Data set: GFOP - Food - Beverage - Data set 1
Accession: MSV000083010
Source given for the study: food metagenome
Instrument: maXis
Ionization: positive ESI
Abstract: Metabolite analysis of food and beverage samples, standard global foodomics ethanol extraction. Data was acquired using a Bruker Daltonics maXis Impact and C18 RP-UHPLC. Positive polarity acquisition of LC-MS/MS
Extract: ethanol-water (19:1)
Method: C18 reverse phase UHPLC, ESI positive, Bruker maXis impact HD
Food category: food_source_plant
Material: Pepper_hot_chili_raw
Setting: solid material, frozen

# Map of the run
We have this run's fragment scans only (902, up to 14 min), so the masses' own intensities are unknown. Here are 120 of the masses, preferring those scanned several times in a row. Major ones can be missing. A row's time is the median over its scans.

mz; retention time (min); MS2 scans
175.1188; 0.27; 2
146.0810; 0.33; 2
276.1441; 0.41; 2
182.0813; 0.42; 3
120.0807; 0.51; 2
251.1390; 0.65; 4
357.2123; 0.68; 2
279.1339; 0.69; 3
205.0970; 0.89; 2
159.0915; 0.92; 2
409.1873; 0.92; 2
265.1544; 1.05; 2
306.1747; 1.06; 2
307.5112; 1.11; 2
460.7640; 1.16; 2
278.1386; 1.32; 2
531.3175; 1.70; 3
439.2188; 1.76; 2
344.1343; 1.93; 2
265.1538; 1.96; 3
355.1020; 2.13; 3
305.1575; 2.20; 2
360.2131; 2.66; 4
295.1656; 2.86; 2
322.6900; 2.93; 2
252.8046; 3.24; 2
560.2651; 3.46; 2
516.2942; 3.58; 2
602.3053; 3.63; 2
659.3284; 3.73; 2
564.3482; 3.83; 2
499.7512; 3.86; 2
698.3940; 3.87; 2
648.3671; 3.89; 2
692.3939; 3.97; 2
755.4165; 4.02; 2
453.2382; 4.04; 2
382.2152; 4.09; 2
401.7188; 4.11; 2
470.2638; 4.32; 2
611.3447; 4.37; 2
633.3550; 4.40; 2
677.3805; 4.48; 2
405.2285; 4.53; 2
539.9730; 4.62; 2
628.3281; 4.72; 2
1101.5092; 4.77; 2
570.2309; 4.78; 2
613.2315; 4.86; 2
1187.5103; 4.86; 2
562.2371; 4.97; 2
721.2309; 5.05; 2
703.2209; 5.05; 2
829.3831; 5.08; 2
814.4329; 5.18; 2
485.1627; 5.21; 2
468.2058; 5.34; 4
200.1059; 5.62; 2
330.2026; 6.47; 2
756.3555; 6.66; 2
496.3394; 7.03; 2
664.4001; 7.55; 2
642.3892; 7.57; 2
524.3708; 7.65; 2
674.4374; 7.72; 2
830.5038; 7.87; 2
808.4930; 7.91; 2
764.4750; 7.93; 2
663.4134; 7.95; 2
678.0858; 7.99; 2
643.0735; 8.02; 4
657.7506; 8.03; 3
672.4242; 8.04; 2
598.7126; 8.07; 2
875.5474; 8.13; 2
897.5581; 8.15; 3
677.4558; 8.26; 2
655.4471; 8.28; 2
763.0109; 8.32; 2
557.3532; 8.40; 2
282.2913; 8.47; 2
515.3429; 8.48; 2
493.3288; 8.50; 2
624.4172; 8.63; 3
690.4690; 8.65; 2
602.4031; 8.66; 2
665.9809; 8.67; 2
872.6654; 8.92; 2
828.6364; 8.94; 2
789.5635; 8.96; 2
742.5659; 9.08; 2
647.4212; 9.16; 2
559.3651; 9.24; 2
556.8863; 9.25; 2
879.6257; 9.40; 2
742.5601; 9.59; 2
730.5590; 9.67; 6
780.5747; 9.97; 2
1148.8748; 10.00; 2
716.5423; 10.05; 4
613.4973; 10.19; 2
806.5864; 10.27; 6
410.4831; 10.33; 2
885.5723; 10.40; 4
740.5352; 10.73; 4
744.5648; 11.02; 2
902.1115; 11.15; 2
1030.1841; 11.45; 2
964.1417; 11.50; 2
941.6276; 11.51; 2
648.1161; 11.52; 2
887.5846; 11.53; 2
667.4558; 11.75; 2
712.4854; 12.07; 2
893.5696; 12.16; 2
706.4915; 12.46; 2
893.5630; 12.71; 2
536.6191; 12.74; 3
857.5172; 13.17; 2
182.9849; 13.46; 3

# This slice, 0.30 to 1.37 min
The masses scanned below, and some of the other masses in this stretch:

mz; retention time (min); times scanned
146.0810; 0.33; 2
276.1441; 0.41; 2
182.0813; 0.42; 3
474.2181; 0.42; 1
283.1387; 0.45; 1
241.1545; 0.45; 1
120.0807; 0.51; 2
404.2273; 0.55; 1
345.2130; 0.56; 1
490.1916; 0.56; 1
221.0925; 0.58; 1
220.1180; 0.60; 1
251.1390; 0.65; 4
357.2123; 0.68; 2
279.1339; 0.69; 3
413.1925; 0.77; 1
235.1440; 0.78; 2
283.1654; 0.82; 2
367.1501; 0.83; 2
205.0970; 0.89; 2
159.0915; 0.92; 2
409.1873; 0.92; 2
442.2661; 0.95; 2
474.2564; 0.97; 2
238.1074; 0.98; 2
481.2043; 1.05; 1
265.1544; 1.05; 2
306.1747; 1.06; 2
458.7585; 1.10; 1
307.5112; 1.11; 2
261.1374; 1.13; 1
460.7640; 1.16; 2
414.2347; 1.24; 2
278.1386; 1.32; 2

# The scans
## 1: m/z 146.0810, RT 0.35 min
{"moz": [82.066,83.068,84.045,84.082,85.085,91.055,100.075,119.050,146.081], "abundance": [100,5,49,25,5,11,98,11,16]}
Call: Ion C6H12NO3+, likely [M+H]+ of C6H11NO3; structure open. Confidence 0.92. Class: Carboxylic acids and derivatives.
Assigned peaks:
  m/z 82.066 C5H8N+ loss of CH2O2 + H2O
  m/z 84.045 C4H6NO+ loss of C2H6O2
  m/z 84.082 C5H10N+ loss of CH2O3
  m/z 100.075 C5H10NO+ loss of CH2O2
  m/z 146.081 precursor
Chance of each structure for C6H11NO3 [M+H]+:
  O=C(O)C1CC(O)CCN1 0.17
  O=C(O)C1CCC(O)CN1 0.10
  other 0.73

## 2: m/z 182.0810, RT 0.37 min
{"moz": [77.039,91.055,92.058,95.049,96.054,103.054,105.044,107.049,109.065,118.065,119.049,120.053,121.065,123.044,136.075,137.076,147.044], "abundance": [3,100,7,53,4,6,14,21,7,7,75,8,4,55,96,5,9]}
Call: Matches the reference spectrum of Tyrosine. Formula C9H11NO3, ion [M+H]+, structure NC(Cc1ccc(O)cc1)C(=O)O.
Assigned peaks:
  m/z 77.039 C6H5+ phenyl
  m/z 91.055 C7H7+ benzyl/tropylium
  m/z 95.049 C6H7O+ from *c1ccc(O)cc1
  m/z 103.054 C8H7+ loss of CH5NO3
  m/z 107.049 C7H7O+ hydroxybenzyl
  m/z 109.065 C7H9O+ from *Cc1ccc(O)cc1
  m/z 118.065 C8H8N+ loss of CH2O2 + H2O
  m/z 119.049 C8H7O+ loss of CH5NO2
  m/z 121.065 C8H9O+ loss of CH3NO2
  m/z 123.044 C7H7O2+ loss of C2H5NO
  m/z 136.075 C8H10NO+ tyrosine immonium
  m/z 147.044 C9H7O2+ loss of H2O + NH3

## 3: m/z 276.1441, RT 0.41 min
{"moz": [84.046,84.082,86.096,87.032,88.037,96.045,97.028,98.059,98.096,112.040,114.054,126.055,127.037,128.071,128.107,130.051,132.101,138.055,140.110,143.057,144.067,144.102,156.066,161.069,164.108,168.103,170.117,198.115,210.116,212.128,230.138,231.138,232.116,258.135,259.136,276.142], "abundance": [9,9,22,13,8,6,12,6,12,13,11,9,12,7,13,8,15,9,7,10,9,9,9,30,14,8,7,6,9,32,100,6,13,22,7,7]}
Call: The ion is C12H22NO6+. Confidence 1.00. Class: Carboxylic acids and derivatives.
Assigned peaks:
  m/z 84.082 C5H10N+ loss of C7H12O6
  m/z 86.096 C5H12N+ loss of C7H10O6
  m/z 96.045 C5H6NO+ loss of C7H16O5
  m/z 97.028 C5H5O2+ loss of C7H17NO4
  m/z 98.059 C5H8NO+ loss of C7H14O5
  m/z 98.096 C6H12N+ loss of C6H10O6
  m/z 112.040 C5H6NO2+ loss of C7H16O4
  m/z 114.054 C5H8NO2+ loss of C7H14O4
  m/z 126.055 C6H8NO2+ loss of C6H14O4
  m/z 128.071 C6H10NO2+ loss of C6H12O4
  m/z 128.107 C7H14NO+ loss of C5H8O5
  m/z 130.051 C5H8NO3+ loss of C7H14O3
  m/z 132.101 C6H14NO2+ loss of C6H8O4
  m/z 138.055 C7H8NO2+
  m/z 144.102 C7H14NO2+ loss of C5H8O4
  m/z 156.066 C7H10NO3+ loss of C5H12O3
  m/z 168.103 C9H14NO2+ loss of C3H8O4
  m/z 170.117 C9H16NO2+ loss of C3H6O4
  m/z 212.128 C11H18NO3+ loss of CH2O2 + H2O
  m/z 230.138 C11H20NO4+ loss of CH2O2
  m/z 232.116 C10H18NO5+ loss of C2H4O
  m/z 258.135 C12H20NO5+ loss of H2O
  m/z 276.142 precursor
Chance of each structure for C12H23NO7 [M+H-H2O]+:
  CC(C)CC(NCC(=O)C(O)C(O)C(O)CO)C(=O)O 0.18
  CC(C)CC(NC(C=O)C(O)C(O)C(O)CO)C(=O)O 0.16
  other 0.66

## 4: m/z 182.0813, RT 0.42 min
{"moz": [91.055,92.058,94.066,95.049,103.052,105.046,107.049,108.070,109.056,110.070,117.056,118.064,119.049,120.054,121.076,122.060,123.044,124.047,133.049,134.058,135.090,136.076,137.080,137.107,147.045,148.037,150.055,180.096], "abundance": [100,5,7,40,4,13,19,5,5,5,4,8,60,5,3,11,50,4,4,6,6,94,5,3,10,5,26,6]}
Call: C9H11NO3, [M+H]+: Tyrosine or an isomer (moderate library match). NC(Cc1ccc(O)cc1)C(=O)O The isomer 3-Hydroxyphenylalanine (NC(Cc1cccc(O)c1)C(=O)O) fits about as well.
Assigned peaks:
  m/z 91.055 C7H7+ loss of C2H5NO3
  m/z 95.049 C6H7O+ loss of C3H5NO2
  m/z 107.049 C7H7O+ loss of C2H5NO2
  m/z 118.064 C8H8N+ loss of CH2O2 + H2O
  m/z 119.049 C8H7O+ loss of CH5NO2
  m/z 123.044 C7H7O2+ loss of C2H5NO
  m/z 136.076 C8H10NO+ loss of CH2O2
  m/z 147.045 C9H7O2+ loss of H2O + NH3

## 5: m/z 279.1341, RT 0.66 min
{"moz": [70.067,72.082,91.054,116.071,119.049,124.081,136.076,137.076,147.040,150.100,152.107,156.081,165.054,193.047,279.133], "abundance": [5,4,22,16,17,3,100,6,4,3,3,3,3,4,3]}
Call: Formula C14H18N2O4, ion [M+H]+. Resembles tyrosyl-proline (NC(Cc1ccc(O)cc1)C(=O)N1CCCC1C(=O)O) but not peak for peak; possibly an isomer.
Assigned peaks:
  m/z 91.054 C7H7+ loss of C7H12N2O4
  m/z 116.071 C5H10NO2+ loss of C9H9NO2
  m/z 119.049 C8H7O+ loss of C6H12N2O3
  m/z 136.076 C8H10NO+ loss of C6H9NO3
  m/z 147.040 C4H7N2O4+ loss of C10H12
  m/z 279.133 precursor

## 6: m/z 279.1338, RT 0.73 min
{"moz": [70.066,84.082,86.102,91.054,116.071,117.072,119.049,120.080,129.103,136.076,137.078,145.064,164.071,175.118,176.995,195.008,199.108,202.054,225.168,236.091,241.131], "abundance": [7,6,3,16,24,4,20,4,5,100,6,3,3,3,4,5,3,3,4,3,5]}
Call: tyrosyl-proline, NC(Cc1ccc(O)cc1)C(=O)N1CCCC1C(=O)O or a close isomer (C14H18N2O4, [M+H]+). Confidence 0.92.
Assigned peaks:
  m/z 84.082 C5H10N+ loss of C9H9NO4
  m/z 91.054 C7H7+ loss of C7H12N2O4
  m/z 116.071 C5H10NO2+ loss of C9H9NO2
  m/z 119.049 C8H7O+ loss of C6H12N2O3
  m/z 129.103 C6H13N2O+ loss of C8H6O3
  m/z 136.076 C8H10NO+ loss of C6H9NO3

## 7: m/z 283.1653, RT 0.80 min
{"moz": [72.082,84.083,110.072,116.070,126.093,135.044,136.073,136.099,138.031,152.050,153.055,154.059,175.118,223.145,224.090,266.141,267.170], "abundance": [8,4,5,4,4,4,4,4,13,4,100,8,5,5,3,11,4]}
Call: Ion C14H23N2O4+, likely [M+H]+ of C14H22N2O4; structure open. Confidence 0.94. Class: Phenols.
Assigned peaks:
  m/z 72.082 C4H10N+
  m/z 135.044 C8H7O2+ loss of C6H16N2O2
  m/z 138.031 C7H6O3+•
  m/z 152.050 C11H6N+
  m/z 153.055 C8H9O3+ loss of C6H14N2O
  m/z 223.145 C12H19N2O2+ loss of C2H4O2
Chance of each structure for C14H22N2O4 [M+H]+:
  COc1c(O)ccc(CCC(=O)NCCCCN)c1O (in silico) 0.14
  other 0.86

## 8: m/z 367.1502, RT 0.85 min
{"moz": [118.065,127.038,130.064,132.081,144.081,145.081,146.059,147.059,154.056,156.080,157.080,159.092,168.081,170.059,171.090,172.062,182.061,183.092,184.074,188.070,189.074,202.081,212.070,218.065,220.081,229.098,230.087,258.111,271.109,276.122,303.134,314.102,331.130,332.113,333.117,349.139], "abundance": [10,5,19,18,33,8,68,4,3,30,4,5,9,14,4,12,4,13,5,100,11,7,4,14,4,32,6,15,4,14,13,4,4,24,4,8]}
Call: Formula C17H22N2O7, ion [M+H]+. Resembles 1-beta-D-Glucopyranosyl-L-tryptophan (c1(CC(N)C(=O)O)cn(C2OC(CO)C(O)C(O)C2O)c2ccccc12) but not peak for peak; possibly an isomer.
Assigned peaks:
  m/z 118.065 C8H8N+
  m/z 130.064 C9H8N+
  m/z 132.081 C9H10N+
  m/z 144.081 C10H10N+
  m/z 146.059 C9H8NO+
  m/z 156.080 C11H10N+
  m/z 159.092 C10H11N2+
  m/z 168.081 C12H10N+ loss of C5H13NO7
  m/z 170.059 C11H8NO+ loss of C6H15NO6
  m/z 172.062 C10H8N2O+•
  m/z 183.092 C12H11N2+ loss of C5H12O7
  m/z 188.070 C11H10NO2+ loss of C6H13NO5
  m/z 218.065 C8H12NO6+ loss of C9H11NO
  m/z 220.081 C8H14NO6+ loss of C9H9NO
  m/z 229.098 C13H13N2O2+ loss of C4H10O5
  m/z 258.111 C15H16NO3+ loss of C2H7NO4
  m/z 276.122 C15H18NO4+ loss of C2H5NO3
  m/z 303.134 C16H19N2O4+ loss of CH2O2 + H2O
  m/z 314.102 C17H16NO5+ loss of 2 H2O + NH3
  m/z 332.113 C17H18NO6+ loss of H2O + NH3

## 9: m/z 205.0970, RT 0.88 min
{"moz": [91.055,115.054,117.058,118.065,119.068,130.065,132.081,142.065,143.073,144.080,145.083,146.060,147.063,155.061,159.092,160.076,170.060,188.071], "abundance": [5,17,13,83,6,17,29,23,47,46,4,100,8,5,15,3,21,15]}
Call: C11H12N2O2, seen as [M+H]+. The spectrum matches Tryptophan, NC(Cc1c[nH]c2ccccc12)C(=O)O (MSI level 2).
Assigned peaks:
  m/z 91.055 C7H7+ loss of C4H6N2O2
  m/z 115.054 C9H7+ loss of C2H6N2O2
  m/z 118.065 C8H8N+ from *c1c[nH]c2ccccc12
  m/z 130.065 C9H8N+ indolylmethyl (quinolinium)
  m/z 132.081 C9H10N+ from *Cc1c[nH]c2ccccc12
  m/z 142.065 C10H8N+ loss of CH5NO2
  m/z 143.073 C10H9N+•
  m/z 144.080 C10H10N+ loss of CH3NO2
  m/z 146.060 C9H8NO+ loss of C2H5NO
  m/z 159.092 C10H11N2+ tryptophan immonium
  m/z 170.060 C11H8NO+ loss of H2O + NH3
  m/z 188.071 C11H10NO2+ loss of NH3

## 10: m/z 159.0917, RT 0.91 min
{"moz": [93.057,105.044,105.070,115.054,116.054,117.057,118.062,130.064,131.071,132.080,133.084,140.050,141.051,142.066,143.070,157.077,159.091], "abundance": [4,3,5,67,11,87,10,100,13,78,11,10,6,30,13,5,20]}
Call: Ion C10H11N2+, likely [M+H]+ of C10H10N2; structure open. Confidence 0.94.
Assigned peaks:
  m/z 105.070 C8H9+ loss of C2H2N2
  m/z 115.054 C9H7+ loss of CH4N2
  m/z 117.057 C8H7N+•
  m/z 130.064 C9H8N+ loss of CH3N
  m/z 132.080 C9H10N+ loss of HCN
  m/z 142.066 C10H8N+ loss of NH3
  m/z 159.091 precursor
Chance of each structure for C10H10N2 [M+H]+:
  1,2,3,4-tetrahydropyrrolo[2,3-b]indole, c1ccc2c3c([nH]c2c1)NCC3 0.39
  3-(aziridin-2-yl)-1H-indole, c1ccc2c(C3CN3)c[nH]c2c1 0.10
  2-(1H-indol-3-yl)ethanimine, N=CCc1c[nH]c2ccccc12 0.06
  other 0.45

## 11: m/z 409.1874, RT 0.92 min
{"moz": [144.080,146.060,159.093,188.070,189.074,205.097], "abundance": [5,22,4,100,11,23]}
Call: Comes out with scan 9, and together they fit one molecule, C11H12N2O2, as [M+H]+ there and [2M+H]+ here. So this ion is probably C22H25N4O4+.
Assigned peaks:
  m/z 144.080 C10H10N+
  m/z 146.060 C9H8NO+
  m/z 188.070 C11H10NO2+
  m/z 205.097 C11H13N2O2+

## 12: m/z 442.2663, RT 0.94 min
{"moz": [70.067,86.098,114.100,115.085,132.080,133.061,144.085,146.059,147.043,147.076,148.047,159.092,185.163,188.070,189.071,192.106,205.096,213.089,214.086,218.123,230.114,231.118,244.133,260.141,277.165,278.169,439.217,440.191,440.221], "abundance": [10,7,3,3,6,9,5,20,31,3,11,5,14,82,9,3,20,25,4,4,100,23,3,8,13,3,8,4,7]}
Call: Ion C20H36N5O6+, likely [M+H]+ of C20H35N5O6; structure open. Confidence 0.92.
Assigned peaks:
  m/z 132.080 C9H10N+
  m/z 133.061 C4H9N2O3+
  m/z 146.059 C9H8NO+
  m/z 147.043 C9H7O2+
  m/z 159.092 C10H11N2+
  m/z 188.070 C11H10NO2+
  m/z 205.096 C11H13N2O2+
  m/z 213.089 C12H11N3O+•
  m/z 230.114 C9H16N3O4+

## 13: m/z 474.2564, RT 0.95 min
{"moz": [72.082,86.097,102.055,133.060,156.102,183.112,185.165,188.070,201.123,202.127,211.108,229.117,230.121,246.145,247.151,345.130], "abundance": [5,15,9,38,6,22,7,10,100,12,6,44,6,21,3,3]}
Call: Ion C20H36N5O8+, likely [M+H]+ of C20H35N5O8; structure open. Confidence 0.96.
Assigned peaks:
  m/z 72.082 C4H10N+
  m/z 86.097 C5H12N+
  m/z 102.055 C4H8NO2+
  m/z 133.060 C4H9N2O3+
  m/z 156.102 C8H14NO2+
  m/z 183.112 C9H15N2O2+
  m/z 185.165 C10H21N2O+
  m/z 188.070 C11H10NO2+
  m/z 201.123 C9H17N2O3+
  m/z 211.108 C10H15N2O3+
  m/z 229.117 C10H17N2O4+
  m/z 246.145 C10H20N3O4+
Chance of each structure for C20H35N5O8 [M+H]+:
  CC(C)CC(NC(=O)C(NC(=O)C(N)CCC(=O)O)C(C)C)C(=O)NC(CC(N)=O)C(=O)O (in silico) 0.18
  CCC(C)C(NC(=O)C(NC(=O)C(N)CCC(=O)O)C(C)C)C(=O)NC(CC(N)=O)C(=O)O (in silico) 0.04
  other 0.78

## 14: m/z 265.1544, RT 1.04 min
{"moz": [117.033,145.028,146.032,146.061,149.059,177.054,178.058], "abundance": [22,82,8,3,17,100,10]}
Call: Putatively Feruloylputrescine (C14H20N2O3, [M+H]+): COc1cc(C=CC(=O)NCCCCN)ccc1O.
Assigned peaks:
  m/z 117.033 C8H5O+ loss of C6H16N2O2
  m/z 145.028 C9H5O2+
  m/z 149.059 C9H9O2+ from *C=Cc1ccc(O)c(OC)c1
  m/z 177.054 C10H9O3+ feruloyl acylium

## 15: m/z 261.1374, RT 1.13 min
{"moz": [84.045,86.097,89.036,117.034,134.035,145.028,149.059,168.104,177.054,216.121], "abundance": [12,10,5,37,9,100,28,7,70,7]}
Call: Fragments with one fitting formula: 86.097 C5H12N+, 84.045 C4H6NO+.

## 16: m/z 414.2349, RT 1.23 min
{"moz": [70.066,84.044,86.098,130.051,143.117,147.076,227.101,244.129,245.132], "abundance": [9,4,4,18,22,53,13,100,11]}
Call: Ion C18H32N5O6+, likely [M+H]+ of C18H31N5O6; structure open. Confidence 0.98.
Assigned peaks:
  m/z 70.066 C4H8N+
  m/z 130.051 C5H8NO3+
  m/z 143.117 C7H15N2O+
  m/z 147.076 C5H11N2O3+
  m/z 244.129 C10H18N3O4+ loss of C8H14N2O2
Chance of each structure for C18H31N5O6 [M+H]+:
  CC(C)CC(NC(=O)CN)C(=O)N1CCCC1C(=O)NC(CCC(N)=O)C(=O)O (in silico) 0.06
  CCC(C)C(NC(=O)CN)C(=O)N1CCCC1C(=O)NC(CCC(N)=O)C(=O)O (in silico) 0.05
  other 0.89

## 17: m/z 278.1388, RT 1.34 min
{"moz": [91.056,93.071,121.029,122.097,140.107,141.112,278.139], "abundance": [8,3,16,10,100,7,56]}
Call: Ion C15H20NO4+, likely [M+H]+ of C15H19NO4; structure open. Confidence 1.00. Class: Benzene and substituted derivatives.
Assigned peaks:
  m/z 122.097 C8H12N+ loss of C7H8O4
  m/z 140.107 C8H14NO+ loss of C7H6O3
  m/z 278.139 precursor

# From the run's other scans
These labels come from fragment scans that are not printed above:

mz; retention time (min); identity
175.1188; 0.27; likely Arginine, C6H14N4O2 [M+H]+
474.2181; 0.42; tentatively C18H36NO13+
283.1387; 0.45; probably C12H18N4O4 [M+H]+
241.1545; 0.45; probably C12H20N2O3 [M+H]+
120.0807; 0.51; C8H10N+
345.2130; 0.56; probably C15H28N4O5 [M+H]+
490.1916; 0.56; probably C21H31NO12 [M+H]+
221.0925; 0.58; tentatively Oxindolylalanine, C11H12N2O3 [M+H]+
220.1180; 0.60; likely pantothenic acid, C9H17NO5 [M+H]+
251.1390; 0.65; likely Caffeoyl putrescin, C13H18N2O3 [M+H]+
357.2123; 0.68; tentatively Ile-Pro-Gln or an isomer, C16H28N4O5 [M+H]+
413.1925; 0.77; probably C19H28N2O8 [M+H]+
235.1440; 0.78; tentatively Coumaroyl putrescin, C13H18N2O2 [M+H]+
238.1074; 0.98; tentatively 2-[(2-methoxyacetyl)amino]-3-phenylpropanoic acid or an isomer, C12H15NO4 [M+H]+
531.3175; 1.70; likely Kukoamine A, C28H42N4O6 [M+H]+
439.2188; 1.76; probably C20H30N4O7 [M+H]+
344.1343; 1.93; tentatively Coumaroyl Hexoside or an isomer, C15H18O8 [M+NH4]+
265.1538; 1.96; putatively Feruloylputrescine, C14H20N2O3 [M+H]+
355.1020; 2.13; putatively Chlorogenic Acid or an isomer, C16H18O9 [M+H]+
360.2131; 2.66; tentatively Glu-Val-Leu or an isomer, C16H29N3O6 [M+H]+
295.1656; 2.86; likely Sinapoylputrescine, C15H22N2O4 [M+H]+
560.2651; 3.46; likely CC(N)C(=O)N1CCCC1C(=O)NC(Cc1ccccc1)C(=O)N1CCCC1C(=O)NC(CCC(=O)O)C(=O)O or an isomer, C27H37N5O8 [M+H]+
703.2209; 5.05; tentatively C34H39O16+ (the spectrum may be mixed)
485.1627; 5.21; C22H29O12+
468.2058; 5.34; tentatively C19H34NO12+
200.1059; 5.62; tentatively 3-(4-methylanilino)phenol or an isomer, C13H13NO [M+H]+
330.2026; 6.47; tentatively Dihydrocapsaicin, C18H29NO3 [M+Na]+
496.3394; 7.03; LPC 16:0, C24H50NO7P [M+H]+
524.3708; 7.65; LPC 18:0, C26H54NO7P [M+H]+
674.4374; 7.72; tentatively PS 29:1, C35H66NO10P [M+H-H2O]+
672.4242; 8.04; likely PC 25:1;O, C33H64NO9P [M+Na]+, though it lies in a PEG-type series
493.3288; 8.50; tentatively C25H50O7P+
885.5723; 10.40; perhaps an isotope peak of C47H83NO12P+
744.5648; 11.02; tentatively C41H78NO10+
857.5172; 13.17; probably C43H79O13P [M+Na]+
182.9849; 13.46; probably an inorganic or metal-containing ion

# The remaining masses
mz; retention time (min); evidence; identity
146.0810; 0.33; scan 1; probably C6H11NO3 [M+H]+
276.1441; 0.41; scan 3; C12H22NO6+
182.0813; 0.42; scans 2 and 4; putatively Tyrosine, C9H11NO3 [M+H]+
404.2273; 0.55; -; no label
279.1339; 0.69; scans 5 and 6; tyrosyl-proline or an isomer, C14H18N2O4 [M+H]+
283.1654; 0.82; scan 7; probably C14H22N2O4 [M+H]+
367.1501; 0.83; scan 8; tentatively 1-beta-D-Glucopyranosyl-L-tryptophan or an isomer, C17H22N2O7 [M+H]+
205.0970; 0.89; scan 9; putatively Tryptophan, C11H12N2O2 [M+H]+
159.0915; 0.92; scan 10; probably C10H10N2 [M+H]+
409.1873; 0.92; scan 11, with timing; probably [2M+H]+ of the molecule that gives 205.0970 (putatively Tryptophan)
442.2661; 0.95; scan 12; probably C20H35N5O6 [M+H]+
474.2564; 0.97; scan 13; probably C20H35N5O8 [M+H]+
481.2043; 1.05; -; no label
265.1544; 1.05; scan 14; putatively Feruloylputrescine, C14H20N2O3 [M+H]+
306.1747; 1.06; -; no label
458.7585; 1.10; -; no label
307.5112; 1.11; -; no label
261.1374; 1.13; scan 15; no label
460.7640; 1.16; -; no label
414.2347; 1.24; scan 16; probably C18H31N5O6 [M+H]+
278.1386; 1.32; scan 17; probably C15H19NO4 [M+H]+
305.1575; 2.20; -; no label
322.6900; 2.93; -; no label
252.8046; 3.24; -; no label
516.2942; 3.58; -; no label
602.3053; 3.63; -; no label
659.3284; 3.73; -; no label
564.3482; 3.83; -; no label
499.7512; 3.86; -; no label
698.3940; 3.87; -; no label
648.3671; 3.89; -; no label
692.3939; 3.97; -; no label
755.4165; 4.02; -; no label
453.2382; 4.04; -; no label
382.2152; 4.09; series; likely a PEG-type polymer or detergent, one of a series with steps of C2H4O
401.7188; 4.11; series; likely a PEG-type polymer or detergent, one of a series with steps of C2H4O
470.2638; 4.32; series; likely a PEG-type polymer or detergent, one of a series with steps of C2H4O
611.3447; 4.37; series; likely a PEG-type polymer or detergent, one of a series with steps of C2H4O
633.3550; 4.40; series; likely a PEG-type polymer or detergent, one of a series with steps of C2H4O
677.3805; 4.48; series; likely a PEG-type polymer or detergent, one of a series with steps of C2H4O
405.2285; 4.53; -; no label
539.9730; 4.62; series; likely a PEG-type polymer or detergent, one of a series with steps of C2H4O
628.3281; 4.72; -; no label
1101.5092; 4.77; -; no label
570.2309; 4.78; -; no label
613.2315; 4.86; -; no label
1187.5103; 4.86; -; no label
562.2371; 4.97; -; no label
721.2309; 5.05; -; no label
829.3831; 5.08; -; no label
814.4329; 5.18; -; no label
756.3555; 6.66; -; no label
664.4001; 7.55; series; likely a PEG-type polymer or detergent, one of a series with steps of C2H4O
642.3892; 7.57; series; likely a PEG-type polymer or detergent, one of a series with steps of C2H4O
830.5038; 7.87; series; likely a PEG-type polymer or detergent, one of a series with steps of C2H4O
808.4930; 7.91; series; likely a PEG-type polymer or detergent, one of a series with steps of C2H4O
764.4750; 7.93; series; likely a PEG-type polymer or detergent, one of a series with steps of C2H4O
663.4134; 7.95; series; likely a PEG-type polymer or detergent, one of a series with steps of C2H4O
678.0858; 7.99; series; likely a PEG-type polymer or detergent, one of a series with steps of C2H4O
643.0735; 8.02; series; likely a PEG-type polymer or detergent, one of a series with steps of C2H4O
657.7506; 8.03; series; likely a PEG-type polymer or detergent, one of a series with steps of C2H4O
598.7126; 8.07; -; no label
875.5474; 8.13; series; likely a PEG-type polymer or detergent, one of a series with steps of C2H4O
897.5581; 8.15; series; likely a PEG-type polymer or detergent, one of a series with steps of C2H4O
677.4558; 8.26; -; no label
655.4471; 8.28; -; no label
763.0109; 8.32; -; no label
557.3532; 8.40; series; likely a PEG-type polymer or detergent, one of a series with steps of C2H4O
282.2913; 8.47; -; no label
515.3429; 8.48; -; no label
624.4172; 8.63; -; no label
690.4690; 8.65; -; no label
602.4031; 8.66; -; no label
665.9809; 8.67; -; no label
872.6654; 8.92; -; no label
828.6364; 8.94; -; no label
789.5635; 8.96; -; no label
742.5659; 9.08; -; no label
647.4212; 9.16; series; likely a PEG-type polymer or detergent, one of a series with steps of C2H4O
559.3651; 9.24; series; likely a PEG-type polymer or detergent, one of a series with steps of C2H4O
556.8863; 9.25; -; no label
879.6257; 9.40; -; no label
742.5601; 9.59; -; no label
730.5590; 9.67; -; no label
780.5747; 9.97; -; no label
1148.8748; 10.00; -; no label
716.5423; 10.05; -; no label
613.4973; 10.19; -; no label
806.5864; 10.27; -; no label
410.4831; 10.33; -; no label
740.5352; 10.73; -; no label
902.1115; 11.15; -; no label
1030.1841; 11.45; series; likely a PEG-type polymer or detergent, one of a series with steps of C2H4O
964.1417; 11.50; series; likely a PEG-type polymer or detergent, one of a series with steps of C2H4O
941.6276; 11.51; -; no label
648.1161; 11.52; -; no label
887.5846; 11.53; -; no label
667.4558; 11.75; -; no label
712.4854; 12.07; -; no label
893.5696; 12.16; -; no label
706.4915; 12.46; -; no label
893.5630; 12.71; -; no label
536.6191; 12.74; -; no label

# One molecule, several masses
- At 0.89 min, 2 masses probably come from one molecule, putatively Tryptophan (C11H12N2O2): 205.0970 [M+H]+ and 409.1873 [2M+H]+.